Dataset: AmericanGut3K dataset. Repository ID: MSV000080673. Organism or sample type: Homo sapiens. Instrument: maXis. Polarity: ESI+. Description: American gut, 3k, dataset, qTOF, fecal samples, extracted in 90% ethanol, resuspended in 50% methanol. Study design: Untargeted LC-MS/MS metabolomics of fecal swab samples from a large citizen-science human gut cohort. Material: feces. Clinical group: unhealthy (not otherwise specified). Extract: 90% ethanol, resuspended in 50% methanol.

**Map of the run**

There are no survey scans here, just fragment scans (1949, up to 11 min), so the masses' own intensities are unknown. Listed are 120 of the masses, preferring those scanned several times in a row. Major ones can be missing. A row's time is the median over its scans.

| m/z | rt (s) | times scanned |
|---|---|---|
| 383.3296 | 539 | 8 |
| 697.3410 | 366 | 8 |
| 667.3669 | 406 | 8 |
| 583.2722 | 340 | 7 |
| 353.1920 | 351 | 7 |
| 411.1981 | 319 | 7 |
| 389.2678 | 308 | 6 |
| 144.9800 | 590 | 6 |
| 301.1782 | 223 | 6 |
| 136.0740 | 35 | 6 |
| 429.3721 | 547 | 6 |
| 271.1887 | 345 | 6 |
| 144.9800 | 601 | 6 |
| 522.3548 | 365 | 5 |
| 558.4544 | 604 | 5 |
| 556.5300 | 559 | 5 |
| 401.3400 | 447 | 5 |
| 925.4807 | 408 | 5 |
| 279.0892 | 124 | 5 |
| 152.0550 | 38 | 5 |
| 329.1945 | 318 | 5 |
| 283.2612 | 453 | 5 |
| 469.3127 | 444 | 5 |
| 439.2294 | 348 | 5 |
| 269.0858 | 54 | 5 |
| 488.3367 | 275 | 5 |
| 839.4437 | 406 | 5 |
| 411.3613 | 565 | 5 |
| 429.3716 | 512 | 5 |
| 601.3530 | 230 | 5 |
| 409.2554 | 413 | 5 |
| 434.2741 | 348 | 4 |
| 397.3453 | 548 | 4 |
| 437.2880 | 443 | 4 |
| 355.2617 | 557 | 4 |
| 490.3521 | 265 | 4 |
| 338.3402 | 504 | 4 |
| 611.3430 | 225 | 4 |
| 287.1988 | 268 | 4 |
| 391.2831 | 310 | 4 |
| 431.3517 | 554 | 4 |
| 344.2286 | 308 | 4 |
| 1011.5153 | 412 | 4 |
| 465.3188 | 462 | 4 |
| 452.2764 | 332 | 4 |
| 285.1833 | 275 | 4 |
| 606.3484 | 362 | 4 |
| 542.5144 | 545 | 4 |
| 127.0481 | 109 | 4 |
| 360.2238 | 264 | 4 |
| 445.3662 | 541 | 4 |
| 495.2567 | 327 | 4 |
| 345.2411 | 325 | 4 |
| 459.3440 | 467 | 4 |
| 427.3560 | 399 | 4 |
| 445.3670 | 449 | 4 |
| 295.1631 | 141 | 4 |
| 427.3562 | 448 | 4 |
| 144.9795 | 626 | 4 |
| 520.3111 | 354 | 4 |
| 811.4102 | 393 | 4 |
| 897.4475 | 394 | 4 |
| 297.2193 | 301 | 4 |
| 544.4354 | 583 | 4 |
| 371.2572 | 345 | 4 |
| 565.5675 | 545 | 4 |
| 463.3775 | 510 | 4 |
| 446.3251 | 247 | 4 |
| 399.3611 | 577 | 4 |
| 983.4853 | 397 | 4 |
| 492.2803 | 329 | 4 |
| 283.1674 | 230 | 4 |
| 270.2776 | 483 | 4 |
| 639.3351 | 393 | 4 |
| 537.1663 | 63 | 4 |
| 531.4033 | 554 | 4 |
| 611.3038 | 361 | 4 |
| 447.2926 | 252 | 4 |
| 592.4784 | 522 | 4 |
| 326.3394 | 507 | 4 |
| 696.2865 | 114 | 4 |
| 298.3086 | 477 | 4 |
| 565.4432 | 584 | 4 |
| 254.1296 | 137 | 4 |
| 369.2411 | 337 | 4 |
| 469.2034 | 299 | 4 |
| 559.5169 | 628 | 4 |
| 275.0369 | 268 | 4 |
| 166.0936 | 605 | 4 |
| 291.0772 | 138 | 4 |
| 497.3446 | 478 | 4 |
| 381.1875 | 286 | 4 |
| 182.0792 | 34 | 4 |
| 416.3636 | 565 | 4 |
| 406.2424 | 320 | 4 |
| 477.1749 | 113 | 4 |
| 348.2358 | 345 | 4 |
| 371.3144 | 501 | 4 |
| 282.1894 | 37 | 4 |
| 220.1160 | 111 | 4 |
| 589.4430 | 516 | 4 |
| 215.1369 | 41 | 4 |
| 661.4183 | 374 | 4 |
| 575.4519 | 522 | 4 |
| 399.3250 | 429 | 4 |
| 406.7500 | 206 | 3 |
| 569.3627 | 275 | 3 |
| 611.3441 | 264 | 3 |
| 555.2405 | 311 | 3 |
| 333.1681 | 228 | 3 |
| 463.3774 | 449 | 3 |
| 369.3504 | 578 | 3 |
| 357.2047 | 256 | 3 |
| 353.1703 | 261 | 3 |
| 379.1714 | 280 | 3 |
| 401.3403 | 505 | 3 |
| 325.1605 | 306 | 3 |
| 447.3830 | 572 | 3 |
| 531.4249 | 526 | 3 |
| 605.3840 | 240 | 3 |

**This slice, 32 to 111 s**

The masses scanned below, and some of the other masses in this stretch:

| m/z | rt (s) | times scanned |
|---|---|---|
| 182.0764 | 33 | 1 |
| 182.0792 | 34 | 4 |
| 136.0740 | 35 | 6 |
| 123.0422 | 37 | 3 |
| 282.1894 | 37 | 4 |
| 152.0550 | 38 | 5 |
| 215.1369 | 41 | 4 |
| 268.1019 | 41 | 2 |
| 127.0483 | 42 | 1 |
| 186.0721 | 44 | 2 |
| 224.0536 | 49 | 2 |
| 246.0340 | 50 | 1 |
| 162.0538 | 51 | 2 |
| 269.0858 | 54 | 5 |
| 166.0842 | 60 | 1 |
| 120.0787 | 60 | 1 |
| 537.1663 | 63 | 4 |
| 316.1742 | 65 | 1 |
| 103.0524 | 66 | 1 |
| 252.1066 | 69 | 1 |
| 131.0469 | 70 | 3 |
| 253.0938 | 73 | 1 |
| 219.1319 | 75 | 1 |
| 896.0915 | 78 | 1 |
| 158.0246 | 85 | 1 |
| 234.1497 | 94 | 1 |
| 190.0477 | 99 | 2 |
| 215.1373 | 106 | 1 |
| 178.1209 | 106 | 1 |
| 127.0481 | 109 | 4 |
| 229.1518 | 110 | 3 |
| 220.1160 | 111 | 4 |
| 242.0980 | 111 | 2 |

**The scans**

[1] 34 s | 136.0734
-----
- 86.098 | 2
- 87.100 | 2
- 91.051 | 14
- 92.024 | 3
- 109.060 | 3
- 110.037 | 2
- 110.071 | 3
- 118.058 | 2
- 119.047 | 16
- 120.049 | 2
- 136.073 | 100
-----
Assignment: Mass differences fit NH3 to 119.047, CH3NO to 91.051.

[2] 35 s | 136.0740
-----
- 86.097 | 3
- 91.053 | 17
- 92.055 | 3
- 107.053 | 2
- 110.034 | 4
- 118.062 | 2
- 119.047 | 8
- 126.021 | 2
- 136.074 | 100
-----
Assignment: Composition C8H10NO+; not identified further. This scan alone may not settle the call.
Peak assignments:
  136.074 precursor
  119.047 C8H7O+ (NH3 lost)
  91.053 C7H7+ (CH3NO lost)

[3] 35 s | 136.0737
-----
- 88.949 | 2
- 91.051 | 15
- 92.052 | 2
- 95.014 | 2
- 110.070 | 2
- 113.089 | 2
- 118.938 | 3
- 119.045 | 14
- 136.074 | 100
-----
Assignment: Ion formula probably C8H10NO+. This scan alone may not settle the call.

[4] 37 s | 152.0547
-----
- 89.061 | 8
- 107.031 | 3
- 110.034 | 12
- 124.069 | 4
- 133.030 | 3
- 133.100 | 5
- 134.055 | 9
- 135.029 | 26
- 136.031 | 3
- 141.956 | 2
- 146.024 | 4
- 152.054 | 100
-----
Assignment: Composition C5H6N5O+; not identified further.

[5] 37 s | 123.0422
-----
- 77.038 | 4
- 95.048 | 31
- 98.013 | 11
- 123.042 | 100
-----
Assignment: Ion formula probably C7H7O2+. May be an in-source fragment.
Peak assignments:
  123.042 precursor
  95.048 C6H7O+ (CO lost)
  77.038 C6H5+ (CH2O2 lost)

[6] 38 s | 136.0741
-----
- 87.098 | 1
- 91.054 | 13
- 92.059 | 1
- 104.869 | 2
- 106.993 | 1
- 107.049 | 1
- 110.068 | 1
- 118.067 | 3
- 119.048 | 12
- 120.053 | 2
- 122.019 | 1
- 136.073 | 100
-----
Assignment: Composition C8H10NO+; not identified further. This scan alone may not settle the call.
Peak assignments:
  136.073 precursor
  119.048 C8H7O+ (NH3 lost)
  91.054 C7H7+ (CH3NO lost)

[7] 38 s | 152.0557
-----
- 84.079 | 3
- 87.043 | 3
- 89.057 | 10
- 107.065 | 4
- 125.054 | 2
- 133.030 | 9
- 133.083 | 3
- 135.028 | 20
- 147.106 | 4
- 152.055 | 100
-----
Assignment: Ion formula probably C5H6N5O+.

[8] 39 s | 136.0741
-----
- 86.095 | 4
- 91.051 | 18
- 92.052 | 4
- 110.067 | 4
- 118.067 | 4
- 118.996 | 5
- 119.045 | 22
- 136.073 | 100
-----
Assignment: Composition C8H10NO+; not identified further. This scan alone may not settle the call.

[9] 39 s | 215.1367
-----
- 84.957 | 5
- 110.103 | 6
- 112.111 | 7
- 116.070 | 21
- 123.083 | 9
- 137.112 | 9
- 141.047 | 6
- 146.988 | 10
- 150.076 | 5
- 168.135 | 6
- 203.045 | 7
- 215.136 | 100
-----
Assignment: Composition C10H19N2O3+; not identified further. This scan alone may not settle the call.

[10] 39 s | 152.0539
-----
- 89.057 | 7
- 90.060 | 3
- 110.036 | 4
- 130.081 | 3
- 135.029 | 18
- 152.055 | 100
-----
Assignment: Ion formula probably C4H10NO5+. This scan alone may not settle the call.

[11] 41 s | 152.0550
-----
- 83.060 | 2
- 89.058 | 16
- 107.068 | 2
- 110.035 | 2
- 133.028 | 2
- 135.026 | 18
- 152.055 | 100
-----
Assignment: Composition C5H6N5O+; not identified further. This scan alone may not settle the call.

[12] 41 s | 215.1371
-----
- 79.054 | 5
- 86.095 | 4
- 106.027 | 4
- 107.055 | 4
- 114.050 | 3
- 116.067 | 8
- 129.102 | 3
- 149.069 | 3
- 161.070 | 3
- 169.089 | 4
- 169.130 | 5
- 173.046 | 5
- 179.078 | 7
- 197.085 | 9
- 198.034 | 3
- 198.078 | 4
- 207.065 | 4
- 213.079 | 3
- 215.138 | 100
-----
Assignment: Composition C10H19N2O3+; not identified further. This scan alone may not settle the call.

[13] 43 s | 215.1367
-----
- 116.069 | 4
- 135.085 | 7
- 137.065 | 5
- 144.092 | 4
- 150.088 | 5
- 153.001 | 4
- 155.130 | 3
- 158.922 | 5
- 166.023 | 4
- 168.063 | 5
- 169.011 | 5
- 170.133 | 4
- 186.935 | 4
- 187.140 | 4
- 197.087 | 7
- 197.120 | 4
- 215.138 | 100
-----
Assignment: Composition C10H19N2O3+; not identified further. This scan alone may not settle the call.

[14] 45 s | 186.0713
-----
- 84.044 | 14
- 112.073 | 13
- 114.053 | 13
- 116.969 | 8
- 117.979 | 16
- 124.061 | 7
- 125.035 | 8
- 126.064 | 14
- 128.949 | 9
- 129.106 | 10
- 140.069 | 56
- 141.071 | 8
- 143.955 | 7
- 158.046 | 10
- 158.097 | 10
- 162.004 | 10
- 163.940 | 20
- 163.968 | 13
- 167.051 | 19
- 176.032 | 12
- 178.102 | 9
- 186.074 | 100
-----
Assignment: Fragments with one fitting formula: 114.053 C5H8NO2+.

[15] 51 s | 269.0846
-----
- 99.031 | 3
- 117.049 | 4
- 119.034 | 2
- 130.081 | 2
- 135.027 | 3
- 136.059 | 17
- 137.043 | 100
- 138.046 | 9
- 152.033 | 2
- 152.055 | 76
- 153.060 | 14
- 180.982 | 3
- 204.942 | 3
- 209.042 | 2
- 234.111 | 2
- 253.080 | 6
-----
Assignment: [M+H]+ of C10H12N4O5, probably Inosine, O=c1nc[nH]c2c1ncn2C1OC(CO)C(O)C1O.
Possible structures for C10H12N4O5 [M+H]+ (probability):
  Inosine, O=c1nc[nH]c2c1ncn2C1OC(CO)C(O)C1O 77%
  Allopurinol riboside, OCC1OC(n2ncc3c(O)ncnc32)C(O)C1O 4%
  other 19%
Peak assignments:
  136.059 C4H10NO4+ (C6H3N3O lost)

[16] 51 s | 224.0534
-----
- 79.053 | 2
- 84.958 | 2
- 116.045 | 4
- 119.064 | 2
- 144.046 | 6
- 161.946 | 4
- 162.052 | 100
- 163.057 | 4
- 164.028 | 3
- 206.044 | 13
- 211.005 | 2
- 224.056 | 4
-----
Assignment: Likely formula C10H9NO5 ([M+H]+, ion C10H10NO5+). This scan alone may not settle the call.
Possible structures for C10H9NO5 [M+H]+ (probability):
  2,3-dihydro-3,5-dihydroxy-2-oxo-3-indoleacetic acid, O=C(O)CC1(O)C(=O)Nc2ccc(O)cc21 36%
  CC1(OC(=O)O)CC2=CC(=O)C(=O)C=C2N1 4%
  4,6-dihydroxy-2-oxo-1,3-dihydroquinoline-4-carboxylic acid, O=C1CC(O)(C(=O)O)c2cc(O)ccc2N1 3%
  other 57%
Peak assignments:
  162.052 C9H8NO2+ (CH2O3 lost)

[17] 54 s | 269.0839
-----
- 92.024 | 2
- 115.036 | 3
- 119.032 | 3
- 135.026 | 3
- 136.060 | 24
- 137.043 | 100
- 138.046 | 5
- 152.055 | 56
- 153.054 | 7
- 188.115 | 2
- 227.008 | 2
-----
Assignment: [M+H]+ of C10H12N4O5, probably Inosine, O=c1nc[nH]c2c1ncn2C1OC(CO)C(O)C1O.
Possible structures for C10H12N4O5 [M+H]+ (probability):
  Inosine, O=c1nc[nH]c2c1ncn2C1OC(CO)C(O)C1O 78%
  Allopurinol riboside, OCC1OC(n2ncc3c(O)ncnc32)C(O)C1O 4%
  other 18%
Peak assignments:
  153.054 C8H9O3+ (C2H4N4O2 lost)

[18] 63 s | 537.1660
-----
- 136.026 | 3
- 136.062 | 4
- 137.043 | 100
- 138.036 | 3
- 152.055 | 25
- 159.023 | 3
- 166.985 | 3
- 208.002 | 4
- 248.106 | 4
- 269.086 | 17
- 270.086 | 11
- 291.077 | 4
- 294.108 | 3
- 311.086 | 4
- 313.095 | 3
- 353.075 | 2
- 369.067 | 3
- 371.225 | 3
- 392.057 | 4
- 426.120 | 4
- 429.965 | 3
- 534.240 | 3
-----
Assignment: Tentatively Inosine, O=c1nc[nH]c2c1ncn2C1OC(CO)C(O)C1O (C10H12N4O5, [2M+H]+). This ion alone may not settle the call.
Peak assignments:
  426.120 C16H20N5O9+ (C4H5N3O lost)
  152.055 C5H6N5O+
  137.043 C4H9O5+

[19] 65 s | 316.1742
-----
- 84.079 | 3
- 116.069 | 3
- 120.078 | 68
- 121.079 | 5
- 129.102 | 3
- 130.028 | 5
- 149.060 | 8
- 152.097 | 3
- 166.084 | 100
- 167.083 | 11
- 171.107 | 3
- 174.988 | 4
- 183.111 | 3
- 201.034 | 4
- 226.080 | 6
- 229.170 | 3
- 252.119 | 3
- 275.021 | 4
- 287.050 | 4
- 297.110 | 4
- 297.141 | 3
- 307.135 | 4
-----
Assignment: Formula candidates: C15H26NO6+, score 0.46.

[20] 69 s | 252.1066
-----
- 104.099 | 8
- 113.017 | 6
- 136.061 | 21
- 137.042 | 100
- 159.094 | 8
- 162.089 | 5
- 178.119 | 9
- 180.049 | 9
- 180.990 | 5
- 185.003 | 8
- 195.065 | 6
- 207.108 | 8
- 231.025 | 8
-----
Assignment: Ion formula probably C10H14N5O3+. This scan alone may not settle the call. Some main peaks are unassigned, so the spectrum may be mixed.

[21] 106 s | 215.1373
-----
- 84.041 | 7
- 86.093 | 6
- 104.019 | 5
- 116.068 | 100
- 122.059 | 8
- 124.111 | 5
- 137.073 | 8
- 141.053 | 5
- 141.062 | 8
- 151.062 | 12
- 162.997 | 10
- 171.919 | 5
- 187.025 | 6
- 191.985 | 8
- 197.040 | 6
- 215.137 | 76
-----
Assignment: Ion formula probably C10H19N2O3+.
Possible structures for C10H18N2O3 [M+H]+ (probability):
  Valylproline, CC(C)C(N)C(=O)N1CCCC1C(=O)O 25%
  other 75%
Peak assignments:
  215.137 precursor
  141.053 C7H9O3+ (C3H10N2 lost)
  124.111 C8H14N+ (C2H5NO3 lost)
  122.059 C7H8NO+
  116.068 C5H10NO2+ (C5H9NO lost)

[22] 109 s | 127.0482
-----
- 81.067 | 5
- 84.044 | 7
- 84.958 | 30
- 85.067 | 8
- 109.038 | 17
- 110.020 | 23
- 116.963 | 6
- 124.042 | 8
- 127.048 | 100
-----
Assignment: Mass differences fit NH3 to 110.020, H2O to 109.038. Fragments with one fitting formula: 84.044 C4H6NO+. Possible markers: 84.044 (glutamate or glutamine fragment).

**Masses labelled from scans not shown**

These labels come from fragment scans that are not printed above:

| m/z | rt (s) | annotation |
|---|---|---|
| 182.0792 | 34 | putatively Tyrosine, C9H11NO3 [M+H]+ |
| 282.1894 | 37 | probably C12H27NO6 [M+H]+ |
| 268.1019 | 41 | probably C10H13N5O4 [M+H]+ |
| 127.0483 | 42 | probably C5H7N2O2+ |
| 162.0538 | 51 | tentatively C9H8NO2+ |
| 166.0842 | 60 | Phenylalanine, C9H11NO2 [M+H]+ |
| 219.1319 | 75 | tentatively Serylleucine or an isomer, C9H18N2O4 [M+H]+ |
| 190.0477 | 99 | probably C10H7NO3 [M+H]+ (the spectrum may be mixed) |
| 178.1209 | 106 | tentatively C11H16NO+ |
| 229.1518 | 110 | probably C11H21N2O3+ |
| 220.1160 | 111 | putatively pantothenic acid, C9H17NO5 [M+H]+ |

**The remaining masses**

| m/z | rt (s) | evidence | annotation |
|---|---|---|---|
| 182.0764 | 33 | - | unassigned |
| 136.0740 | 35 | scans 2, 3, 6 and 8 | probably C8H10NO+ |
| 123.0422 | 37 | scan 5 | tentatively C7H7O2+ |
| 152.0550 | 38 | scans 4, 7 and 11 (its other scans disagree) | probably C5H6N5O+ |
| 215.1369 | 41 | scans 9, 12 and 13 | probably C10H19N2O3+ |
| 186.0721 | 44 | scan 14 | unassigned |
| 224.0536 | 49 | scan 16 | probably C10H9NO5 [M+H]+ |
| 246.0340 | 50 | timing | probably [M+Na]+ of the molecule that gives 224.0536 (C10H9NO5) |
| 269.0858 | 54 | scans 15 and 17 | likely Inosine, C10H12N4O5 [M+H]+ |
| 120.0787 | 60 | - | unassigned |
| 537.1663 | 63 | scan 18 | tentatively Inosine, C10H12N4O5 [2M+H]+ |
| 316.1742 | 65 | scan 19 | unassigned |
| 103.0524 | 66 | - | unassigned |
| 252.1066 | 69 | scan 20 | tentatively C10H14N5O3+ (the spectrum may be mixed) |
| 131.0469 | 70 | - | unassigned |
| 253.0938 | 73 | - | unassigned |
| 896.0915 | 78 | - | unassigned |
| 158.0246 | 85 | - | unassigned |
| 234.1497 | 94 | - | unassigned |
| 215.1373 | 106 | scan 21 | tentatively C10H19N2O3+ |
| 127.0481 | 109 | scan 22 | unassigned |
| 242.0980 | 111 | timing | probably [M+Na]+ of the molecule that gives 220.1160 (putatively pantothenic acid) |

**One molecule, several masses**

- At 49 s, 2 masses probably come from one molecule, C10H9NO5: 224.0536 [M+H]+ and 246.0340 [M+Na]+.
- At 111 s, 2 masses probably come from one molecule, putatively pantothenic acid (C9H17NO5): 220.1160 [M+H]+ and 242.0980 [M+Na]+.